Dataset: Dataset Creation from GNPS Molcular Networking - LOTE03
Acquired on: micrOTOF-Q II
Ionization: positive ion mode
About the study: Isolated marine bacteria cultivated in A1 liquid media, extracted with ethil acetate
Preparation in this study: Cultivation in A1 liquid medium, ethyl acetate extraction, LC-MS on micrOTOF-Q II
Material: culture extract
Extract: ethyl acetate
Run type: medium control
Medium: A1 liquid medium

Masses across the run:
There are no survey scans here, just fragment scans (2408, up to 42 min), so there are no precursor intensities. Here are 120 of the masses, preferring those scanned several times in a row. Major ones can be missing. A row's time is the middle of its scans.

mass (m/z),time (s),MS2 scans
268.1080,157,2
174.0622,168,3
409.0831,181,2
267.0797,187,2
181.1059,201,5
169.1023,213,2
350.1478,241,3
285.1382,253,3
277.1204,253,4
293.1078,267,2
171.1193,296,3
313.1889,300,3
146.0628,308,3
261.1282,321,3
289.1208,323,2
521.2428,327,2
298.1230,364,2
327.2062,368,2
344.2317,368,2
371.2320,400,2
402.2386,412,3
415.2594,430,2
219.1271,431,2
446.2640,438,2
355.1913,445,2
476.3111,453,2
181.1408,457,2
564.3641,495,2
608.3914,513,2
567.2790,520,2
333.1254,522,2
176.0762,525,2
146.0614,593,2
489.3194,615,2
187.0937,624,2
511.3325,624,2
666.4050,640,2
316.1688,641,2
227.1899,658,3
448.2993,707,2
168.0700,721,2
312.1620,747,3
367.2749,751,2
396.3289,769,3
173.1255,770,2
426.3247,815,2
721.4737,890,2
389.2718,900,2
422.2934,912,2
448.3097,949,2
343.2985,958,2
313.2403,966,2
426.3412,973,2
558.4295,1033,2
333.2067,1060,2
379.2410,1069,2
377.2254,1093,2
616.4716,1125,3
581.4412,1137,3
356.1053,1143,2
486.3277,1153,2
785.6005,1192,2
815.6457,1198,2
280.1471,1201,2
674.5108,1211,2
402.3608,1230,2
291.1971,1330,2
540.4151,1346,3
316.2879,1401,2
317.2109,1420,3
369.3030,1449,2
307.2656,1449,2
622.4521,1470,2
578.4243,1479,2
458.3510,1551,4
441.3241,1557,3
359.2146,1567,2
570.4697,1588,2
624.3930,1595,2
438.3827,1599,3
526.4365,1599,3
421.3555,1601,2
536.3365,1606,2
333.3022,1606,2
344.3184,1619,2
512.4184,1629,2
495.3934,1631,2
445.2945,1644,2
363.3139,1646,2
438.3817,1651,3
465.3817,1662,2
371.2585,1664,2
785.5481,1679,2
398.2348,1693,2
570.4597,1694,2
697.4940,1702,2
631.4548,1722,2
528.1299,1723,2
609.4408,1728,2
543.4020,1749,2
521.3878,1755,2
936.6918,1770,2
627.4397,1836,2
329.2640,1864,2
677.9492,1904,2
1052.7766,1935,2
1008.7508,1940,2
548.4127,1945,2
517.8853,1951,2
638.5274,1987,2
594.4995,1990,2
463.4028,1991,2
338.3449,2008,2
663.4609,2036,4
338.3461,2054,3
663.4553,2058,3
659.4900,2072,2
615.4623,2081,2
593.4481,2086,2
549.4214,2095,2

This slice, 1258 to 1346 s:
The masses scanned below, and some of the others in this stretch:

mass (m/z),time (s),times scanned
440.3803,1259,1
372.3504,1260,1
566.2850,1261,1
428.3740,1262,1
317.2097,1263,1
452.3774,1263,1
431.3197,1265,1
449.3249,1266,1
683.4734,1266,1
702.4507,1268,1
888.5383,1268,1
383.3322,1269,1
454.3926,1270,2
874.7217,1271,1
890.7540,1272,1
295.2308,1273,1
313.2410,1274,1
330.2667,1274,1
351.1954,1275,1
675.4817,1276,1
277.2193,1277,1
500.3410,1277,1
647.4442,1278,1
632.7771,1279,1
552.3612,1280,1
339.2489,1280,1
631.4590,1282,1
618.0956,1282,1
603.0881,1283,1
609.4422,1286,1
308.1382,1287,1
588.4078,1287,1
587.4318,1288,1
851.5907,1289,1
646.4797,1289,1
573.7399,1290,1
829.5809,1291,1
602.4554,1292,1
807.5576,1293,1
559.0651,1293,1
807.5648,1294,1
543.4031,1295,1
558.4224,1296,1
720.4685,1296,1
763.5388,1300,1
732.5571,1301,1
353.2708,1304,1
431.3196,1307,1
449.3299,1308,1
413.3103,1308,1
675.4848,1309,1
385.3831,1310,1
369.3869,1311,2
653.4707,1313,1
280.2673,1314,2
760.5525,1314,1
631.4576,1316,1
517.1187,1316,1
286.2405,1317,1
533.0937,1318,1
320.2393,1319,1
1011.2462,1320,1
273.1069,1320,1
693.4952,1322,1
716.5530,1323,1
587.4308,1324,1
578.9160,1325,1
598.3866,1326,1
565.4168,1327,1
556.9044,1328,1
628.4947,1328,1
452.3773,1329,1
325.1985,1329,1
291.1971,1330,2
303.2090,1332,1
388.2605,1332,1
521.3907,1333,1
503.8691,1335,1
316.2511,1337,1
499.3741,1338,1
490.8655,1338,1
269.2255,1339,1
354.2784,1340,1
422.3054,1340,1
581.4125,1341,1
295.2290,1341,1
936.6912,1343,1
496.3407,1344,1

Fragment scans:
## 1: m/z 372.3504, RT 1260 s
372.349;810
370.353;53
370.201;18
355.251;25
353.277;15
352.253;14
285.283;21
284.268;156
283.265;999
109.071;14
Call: Tentative formulas, best first: C22H46NO3+ 0.43.

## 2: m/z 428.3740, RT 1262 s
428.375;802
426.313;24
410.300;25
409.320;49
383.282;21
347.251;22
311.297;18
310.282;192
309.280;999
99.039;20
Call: Tentative formulas, best first: C25H50NO4+ 0.22.

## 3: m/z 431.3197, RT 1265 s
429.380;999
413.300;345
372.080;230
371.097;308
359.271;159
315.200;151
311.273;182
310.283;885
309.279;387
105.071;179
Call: Small ions: 105.071 C8H9+.

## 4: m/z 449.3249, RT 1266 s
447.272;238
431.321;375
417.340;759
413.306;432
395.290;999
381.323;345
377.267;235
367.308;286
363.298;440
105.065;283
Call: Mass differences fit 3 H2O to 395.290. Small ions: 105.065 C3H9N2O2+.

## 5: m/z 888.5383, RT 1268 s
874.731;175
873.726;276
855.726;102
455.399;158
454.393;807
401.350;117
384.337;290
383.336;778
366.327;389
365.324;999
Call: Tentative composition C45H78NO16+.

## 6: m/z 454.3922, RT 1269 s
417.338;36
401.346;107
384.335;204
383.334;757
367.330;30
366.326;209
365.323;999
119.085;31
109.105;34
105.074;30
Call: Peaks explained: 383.334 C27H43O+, 365.323 C27H41+. Tentative composition C27H52NO4+. Confidence 0.68. Likely class: Steroids and steroid derivatives.
Candidates for C27H48O4 [M+NH4]+, with the chance of each:
- Cholestane-3,7,12,25-tetrol, CC(CCCC(C)(C)O)C1CCC2C3C(O)CC4CC(O)CCC4(C)C3CC(O)C12C 8%
- 5beta-Cholestane-3alpha,7alpha,12alpha,23-tetrol, CC(C)CC(O)CC(C)C1CCC2C3C(O)CC4CC(O)CCC4(C)C3CC(O)C12C 5%
- 5beta-cholestane-3alpha,7alpha,12alpha,24-tetrol, CC(C)C(O)CCC(C)C1CCC2C3C(O)CC4CC(O)CCC4(C)C3CC(O)C12C 4%
- 5beta-cholestane-3alpha,7alpha,12alpha,26-tetrol, CC(CO)CCCC(C)C1CCC2C3C(O)CC4CC(O)CCC4(C)C3CC(O)C12C 3%
- something else 80%

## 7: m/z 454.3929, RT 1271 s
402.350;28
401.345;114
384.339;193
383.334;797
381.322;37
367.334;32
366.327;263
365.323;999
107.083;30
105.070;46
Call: Assigned product ions: 383.334 C27H43O+, 365.323 C27H41+, 105.070 C8H9+. Tentative composition C27H52NO4+. Confidence 0.68. Likely class: Steroids and steroid derivatives.
Candidates for C27H48O4 [M+NH4]+, with the chance of each:
- Cholestane-3,7,12,25-tetrol, CC(CCCC(C)(C)O)C1CCC2C3C(O)CC4CC(O)CCC4(C)C3CC(O)C12C 8%
- 5beta-Cholestane-3alpha,7alpha,12alpha,23-tetrol, CC(C)CC(O)CC(C)C1CCC2C3C(O)CC4CC(O)CCC4(C)C3CC(O)C12C 5%
- 5beta-cholestane-3alpha,7alpha,12alpha,24-tetrol, CC(C)C(O)CCC(C)C1CCC2C3C(O)CC4CC(O)CCC4(C)C3CC(O)C12C 4%
- 5beta-cholestane-3alpha,7alpha,12alpha,26-tetrol, CC(CO)CCCC(C)C1CCC2C3C(O)CC4CC(O)CCC4(C)C3CC(O)C12C 3%
- something else 80%

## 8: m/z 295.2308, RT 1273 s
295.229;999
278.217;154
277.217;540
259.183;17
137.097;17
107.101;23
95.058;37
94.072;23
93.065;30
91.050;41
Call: C18H31O3+; most likely C18H30O3 as [M+H]+. No structure assigned. Confidence 0.86.

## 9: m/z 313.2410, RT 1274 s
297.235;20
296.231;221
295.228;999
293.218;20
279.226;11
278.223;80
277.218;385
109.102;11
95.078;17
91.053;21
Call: Peaks explained: 295.228 C18H31O3+, 277.218 C18H29O2+. C18H33O4+; most likely C18H32O4 as [M+H]+. No structure assigned. Confidence 0.78.

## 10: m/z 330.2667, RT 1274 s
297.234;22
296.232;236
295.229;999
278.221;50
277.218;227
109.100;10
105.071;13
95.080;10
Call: Elutes with scan 9, and together they fit one molecule, C18H32O4, as [M+H]+ there and [M+NH4]+ here. The ion is then C18H36NO4+.
Candidates for C18H32O4 [M+NH4]+, with the chance of each:
- 10,13-dioxooctadecanoic acid, CCCCCC(=O)CCC(=O)CCCCCCCCC(=O)O 17%
- CCCCCC1OC1CC1OC1CCCCCCCC(=O)O 6%
- something else 77%

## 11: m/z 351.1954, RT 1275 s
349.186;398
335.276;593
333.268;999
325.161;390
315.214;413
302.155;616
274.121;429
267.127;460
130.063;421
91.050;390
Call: Elutes with scan 9, and together they fit one molecule, C18H32O4, as [M+H]+ there and [M+K]+ here. From this scan alone: Unknown.

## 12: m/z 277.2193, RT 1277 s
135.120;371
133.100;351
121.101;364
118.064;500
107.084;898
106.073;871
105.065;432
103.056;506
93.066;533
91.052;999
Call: Assigned product ions: 121.101 C9H13+, 103.056 C8H7+. Tentative composition C18H29O2+. Much of the strong signal is not assigned to this ion.

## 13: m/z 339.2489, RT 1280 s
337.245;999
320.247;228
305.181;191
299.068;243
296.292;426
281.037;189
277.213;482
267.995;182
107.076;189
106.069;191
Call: Unassigned.

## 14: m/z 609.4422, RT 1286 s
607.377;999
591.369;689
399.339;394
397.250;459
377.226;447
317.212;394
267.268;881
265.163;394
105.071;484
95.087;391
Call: Fragments: 317.212 C20H29O3+, 267.268 C18H35O+, 105.071 C8H9+, 95.087 C7H11+. Tentative composition C35H61O8+. Much of the strong signal is not assigned to this ion.

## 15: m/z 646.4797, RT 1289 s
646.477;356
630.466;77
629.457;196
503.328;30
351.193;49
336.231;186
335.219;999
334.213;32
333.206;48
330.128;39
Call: Tentative formulas, best first: C37H64N3O6+ 0.23.

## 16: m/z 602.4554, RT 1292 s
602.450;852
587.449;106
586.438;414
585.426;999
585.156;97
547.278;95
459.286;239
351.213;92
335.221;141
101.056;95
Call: Mass differences fit NH3 to 585.426. Fragment formulas: 585.426 C35H57N2O5+, 459.286 C26H39N2O5+, 335.221 C20H31O4+. Tentative composition C35H60N3O5+. Confidence 0.51.

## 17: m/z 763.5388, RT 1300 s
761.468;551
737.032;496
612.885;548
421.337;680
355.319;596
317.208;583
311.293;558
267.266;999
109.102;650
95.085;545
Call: Small ions: 109.102 C8H13+, 95.085 C7H11+.

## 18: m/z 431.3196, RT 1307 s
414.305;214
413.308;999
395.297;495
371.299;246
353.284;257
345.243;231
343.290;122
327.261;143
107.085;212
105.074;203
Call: Fragment formulas: 413.308 C27H41O3+, 395.297 C27H39O2+. Ion formula C27H43O4+; adduct and structure open. Confidence 0.95.

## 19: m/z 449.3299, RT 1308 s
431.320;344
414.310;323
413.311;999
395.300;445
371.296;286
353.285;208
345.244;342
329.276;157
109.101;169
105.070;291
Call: Ion formula C27H45O5+; adduct and structure open.

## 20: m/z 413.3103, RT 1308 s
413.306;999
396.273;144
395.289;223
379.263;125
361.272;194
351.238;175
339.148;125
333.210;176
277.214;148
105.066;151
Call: Tentative composition C27H41O3+. This ion alone may not settle the call.

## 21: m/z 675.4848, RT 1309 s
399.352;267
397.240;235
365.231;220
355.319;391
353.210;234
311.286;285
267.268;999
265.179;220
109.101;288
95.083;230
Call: Small ions: 109.101 C8H13+.

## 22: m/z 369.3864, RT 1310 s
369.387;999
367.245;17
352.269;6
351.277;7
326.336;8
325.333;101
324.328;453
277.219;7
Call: [M+H]+ of C23H48N2O; probably Stearamidopropyl dimethylamine, CCCCCCCCCCCCCCCCCC(=O)NCCCN(C)C or a near isomer. Confidence 0.80.

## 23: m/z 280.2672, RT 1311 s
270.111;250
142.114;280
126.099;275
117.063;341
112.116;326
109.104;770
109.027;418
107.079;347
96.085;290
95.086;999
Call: Tentatively the lipid FA 18:2 amide (C18H33NO, [M+H]+). Much of the strong signal is not assigned to this ion.

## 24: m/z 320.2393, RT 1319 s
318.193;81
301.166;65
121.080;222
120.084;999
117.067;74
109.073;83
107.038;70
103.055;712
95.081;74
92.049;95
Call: Small ions: 103.055 C8H7+, 92.049 C6H6N+.

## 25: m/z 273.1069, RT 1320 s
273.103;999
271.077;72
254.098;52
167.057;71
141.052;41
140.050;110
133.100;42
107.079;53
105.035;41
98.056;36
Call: Unknown.

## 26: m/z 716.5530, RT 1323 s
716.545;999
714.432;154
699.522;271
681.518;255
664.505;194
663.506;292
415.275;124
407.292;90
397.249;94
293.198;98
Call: Mass differences fit NH3 to 699.522. Assigned ions: 699.522 C43H71O7+, 293.198 C14H29O6+. Tentative composition C43H74NO7+.

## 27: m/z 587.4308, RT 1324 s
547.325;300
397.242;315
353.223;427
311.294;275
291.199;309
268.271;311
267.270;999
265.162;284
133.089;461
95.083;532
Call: Unassigned.

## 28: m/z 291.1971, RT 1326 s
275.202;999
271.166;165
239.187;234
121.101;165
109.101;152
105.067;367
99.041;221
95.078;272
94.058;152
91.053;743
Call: Small ions: 121.101 C9H13+, 109.101 C8H13+.

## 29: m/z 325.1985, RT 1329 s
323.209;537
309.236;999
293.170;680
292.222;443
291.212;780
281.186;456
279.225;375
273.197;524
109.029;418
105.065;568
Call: Mass differences fit CH4O to 293.170. Small ions: 109.029 C6H5O2+, 105.065 C3H9N2O2+.

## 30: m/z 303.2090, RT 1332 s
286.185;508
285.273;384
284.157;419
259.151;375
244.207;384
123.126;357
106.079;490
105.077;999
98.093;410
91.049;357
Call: Unknown.

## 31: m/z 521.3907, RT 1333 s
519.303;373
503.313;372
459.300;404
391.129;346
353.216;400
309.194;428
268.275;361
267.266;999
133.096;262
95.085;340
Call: Small ions: 133.096 C5H13N2O2+, 95.085 C7H11+.

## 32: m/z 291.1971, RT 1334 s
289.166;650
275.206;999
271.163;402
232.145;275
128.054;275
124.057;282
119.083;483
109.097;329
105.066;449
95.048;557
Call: Tentative composition C18H27O3+. The call may need more than this one scan. Much of the strong signal is not assigned to this ion.

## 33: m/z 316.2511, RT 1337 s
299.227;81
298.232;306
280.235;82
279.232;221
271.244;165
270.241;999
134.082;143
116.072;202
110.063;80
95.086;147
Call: Small ions: 134.082 C5H12NO3+, 95.086 C7H11+.

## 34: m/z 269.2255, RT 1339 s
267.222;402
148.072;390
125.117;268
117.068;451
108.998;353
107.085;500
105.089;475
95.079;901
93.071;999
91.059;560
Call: Small ions: 107.085 C8H11+.

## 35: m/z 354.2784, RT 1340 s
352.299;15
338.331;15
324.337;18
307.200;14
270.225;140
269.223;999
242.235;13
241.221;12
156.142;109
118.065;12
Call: Tentative formulas, best first: C19H36N3O3+ 0.11.

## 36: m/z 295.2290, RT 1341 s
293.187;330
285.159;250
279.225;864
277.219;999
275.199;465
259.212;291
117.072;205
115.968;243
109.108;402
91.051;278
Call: Ion formula C18H31O3+; adduct and structure open. Much of the strong signal is not assigned to this ion.

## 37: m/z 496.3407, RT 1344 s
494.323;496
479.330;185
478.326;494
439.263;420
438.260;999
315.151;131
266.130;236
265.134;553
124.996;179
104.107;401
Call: Mass differences fit H2O to 478.326. Tentative composition C24H51NO7P+. The call may need more than this one scan. Confidence 0.58.

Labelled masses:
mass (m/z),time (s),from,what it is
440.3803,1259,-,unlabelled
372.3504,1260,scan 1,unlabelled
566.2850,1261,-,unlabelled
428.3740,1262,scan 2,unlabelled
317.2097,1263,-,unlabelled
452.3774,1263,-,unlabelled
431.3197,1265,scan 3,unlabelled
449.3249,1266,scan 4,unlabelled
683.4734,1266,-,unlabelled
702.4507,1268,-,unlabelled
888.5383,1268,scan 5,tentatively C45H78NO16+
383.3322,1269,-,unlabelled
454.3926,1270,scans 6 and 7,tentatively C27H52NO4+
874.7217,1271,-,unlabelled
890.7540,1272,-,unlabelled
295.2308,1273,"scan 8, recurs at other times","probably C18H30O3 [M+H]+ (perhaps background, or a peak's tail)"
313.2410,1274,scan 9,probably C18H32O4 [M+H]+
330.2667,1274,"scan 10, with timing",probably [M+NH4]+ of the molecule that gives 313.2410 (C18H32O4)
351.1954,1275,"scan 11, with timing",probably [M+K]+ of the molecule that gives 313.2410 (C18H32O4)
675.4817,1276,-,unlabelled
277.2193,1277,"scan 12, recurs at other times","tentatively C18H29O2+ (the spectrum may be mixed) (perhaps background, or a peak's tail)"
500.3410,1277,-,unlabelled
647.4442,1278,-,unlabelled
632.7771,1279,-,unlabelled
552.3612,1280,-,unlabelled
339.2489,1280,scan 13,unlabelled
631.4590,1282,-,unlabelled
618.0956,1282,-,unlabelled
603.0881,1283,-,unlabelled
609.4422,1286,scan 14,"tentatively C35H61O8+ (the spectrum may be mixed), in a PEG-type series, so probably a contaminant"
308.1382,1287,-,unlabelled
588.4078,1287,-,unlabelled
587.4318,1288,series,"likely an ethoxylated polymer, in a series 44.026 Da apart in neutral mass"
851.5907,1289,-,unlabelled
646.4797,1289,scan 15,unlabelled
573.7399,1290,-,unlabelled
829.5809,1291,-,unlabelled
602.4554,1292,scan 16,tentatively C35H60N3O5+
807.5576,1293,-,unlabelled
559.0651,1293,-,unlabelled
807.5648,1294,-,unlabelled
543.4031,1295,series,"likely an ethoxylated polymer, in a series 44.026 Da apart in neutral mass"
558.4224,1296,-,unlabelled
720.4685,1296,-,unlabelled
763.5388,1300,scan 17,unlabelled
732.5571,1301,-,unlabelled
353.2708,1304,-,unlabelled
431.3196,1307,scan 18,C27H43O4+
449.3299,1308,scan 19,probably C27H45O5+
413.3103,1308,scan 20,tentatively C27H41O3+
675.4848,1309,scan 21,unlabelled
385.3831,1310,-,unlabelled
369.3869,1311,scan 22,"likely Stearamidopropyl dimethylamine or an isomer, C23H48N2O [M+H]+, usually a lab contaminant"
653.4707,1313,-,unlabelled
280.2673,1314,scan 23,"tentatively FA 18:2 amide, C18H33NO [M+H]+ (the spectrum may be mixed)"
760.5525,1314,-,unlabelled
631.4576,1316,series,"likely an ethoxylated polymer, in a series 44.026 Da apart in neutral mass"
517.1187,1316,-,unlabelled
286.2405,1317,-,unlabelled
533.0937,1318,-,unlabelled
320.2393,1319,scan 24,unlabelled
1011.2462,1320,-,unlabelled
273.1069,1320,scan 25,unlabelled
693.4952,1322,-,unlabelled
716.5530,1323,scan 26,tentatively C43H74NO7+
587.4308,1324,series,"likely an ethoxylated polymer, in a series 44.026 Da apart in neutral mass"
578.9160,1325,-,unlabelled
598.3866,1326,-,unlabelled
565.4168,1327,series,"likely an ethoxylated polymer, in a series 44.026 Da apart in neutral mass"
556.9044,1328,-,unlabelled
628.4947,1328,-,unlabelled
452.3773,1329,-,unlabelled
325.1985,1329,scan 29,unlabelled
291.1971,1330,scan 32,tentatively C18H27O3+ (the spectrum may be mixed)
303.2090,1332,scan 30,unlabelled
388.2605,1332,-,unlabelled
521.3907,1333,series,"likely an ethoxylated polymer, in a series 44.026 Da apart in neutral mass"
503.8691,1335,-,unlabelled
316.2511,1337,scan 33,unlabelled
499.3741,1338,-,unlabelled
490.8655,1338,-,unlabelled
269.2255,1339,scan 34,unlabelled
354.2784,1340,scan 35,unlabelled
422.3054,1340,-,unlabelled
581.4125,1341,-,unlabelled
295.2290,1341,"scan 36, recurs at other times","probably C18H31O3+ (the spectrum may be mixed) (perhaps background, or a peak's tail)"
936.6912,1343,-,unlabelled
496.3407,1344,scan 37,tentatively C24H51NO7P+

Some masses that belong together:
- At 1274 s, 3 masses probably come from one molecule, C18H32O4: 313.2410 [M+H]+, 330.2667 [M+NH4]+ and 351.1954 [M+K]+.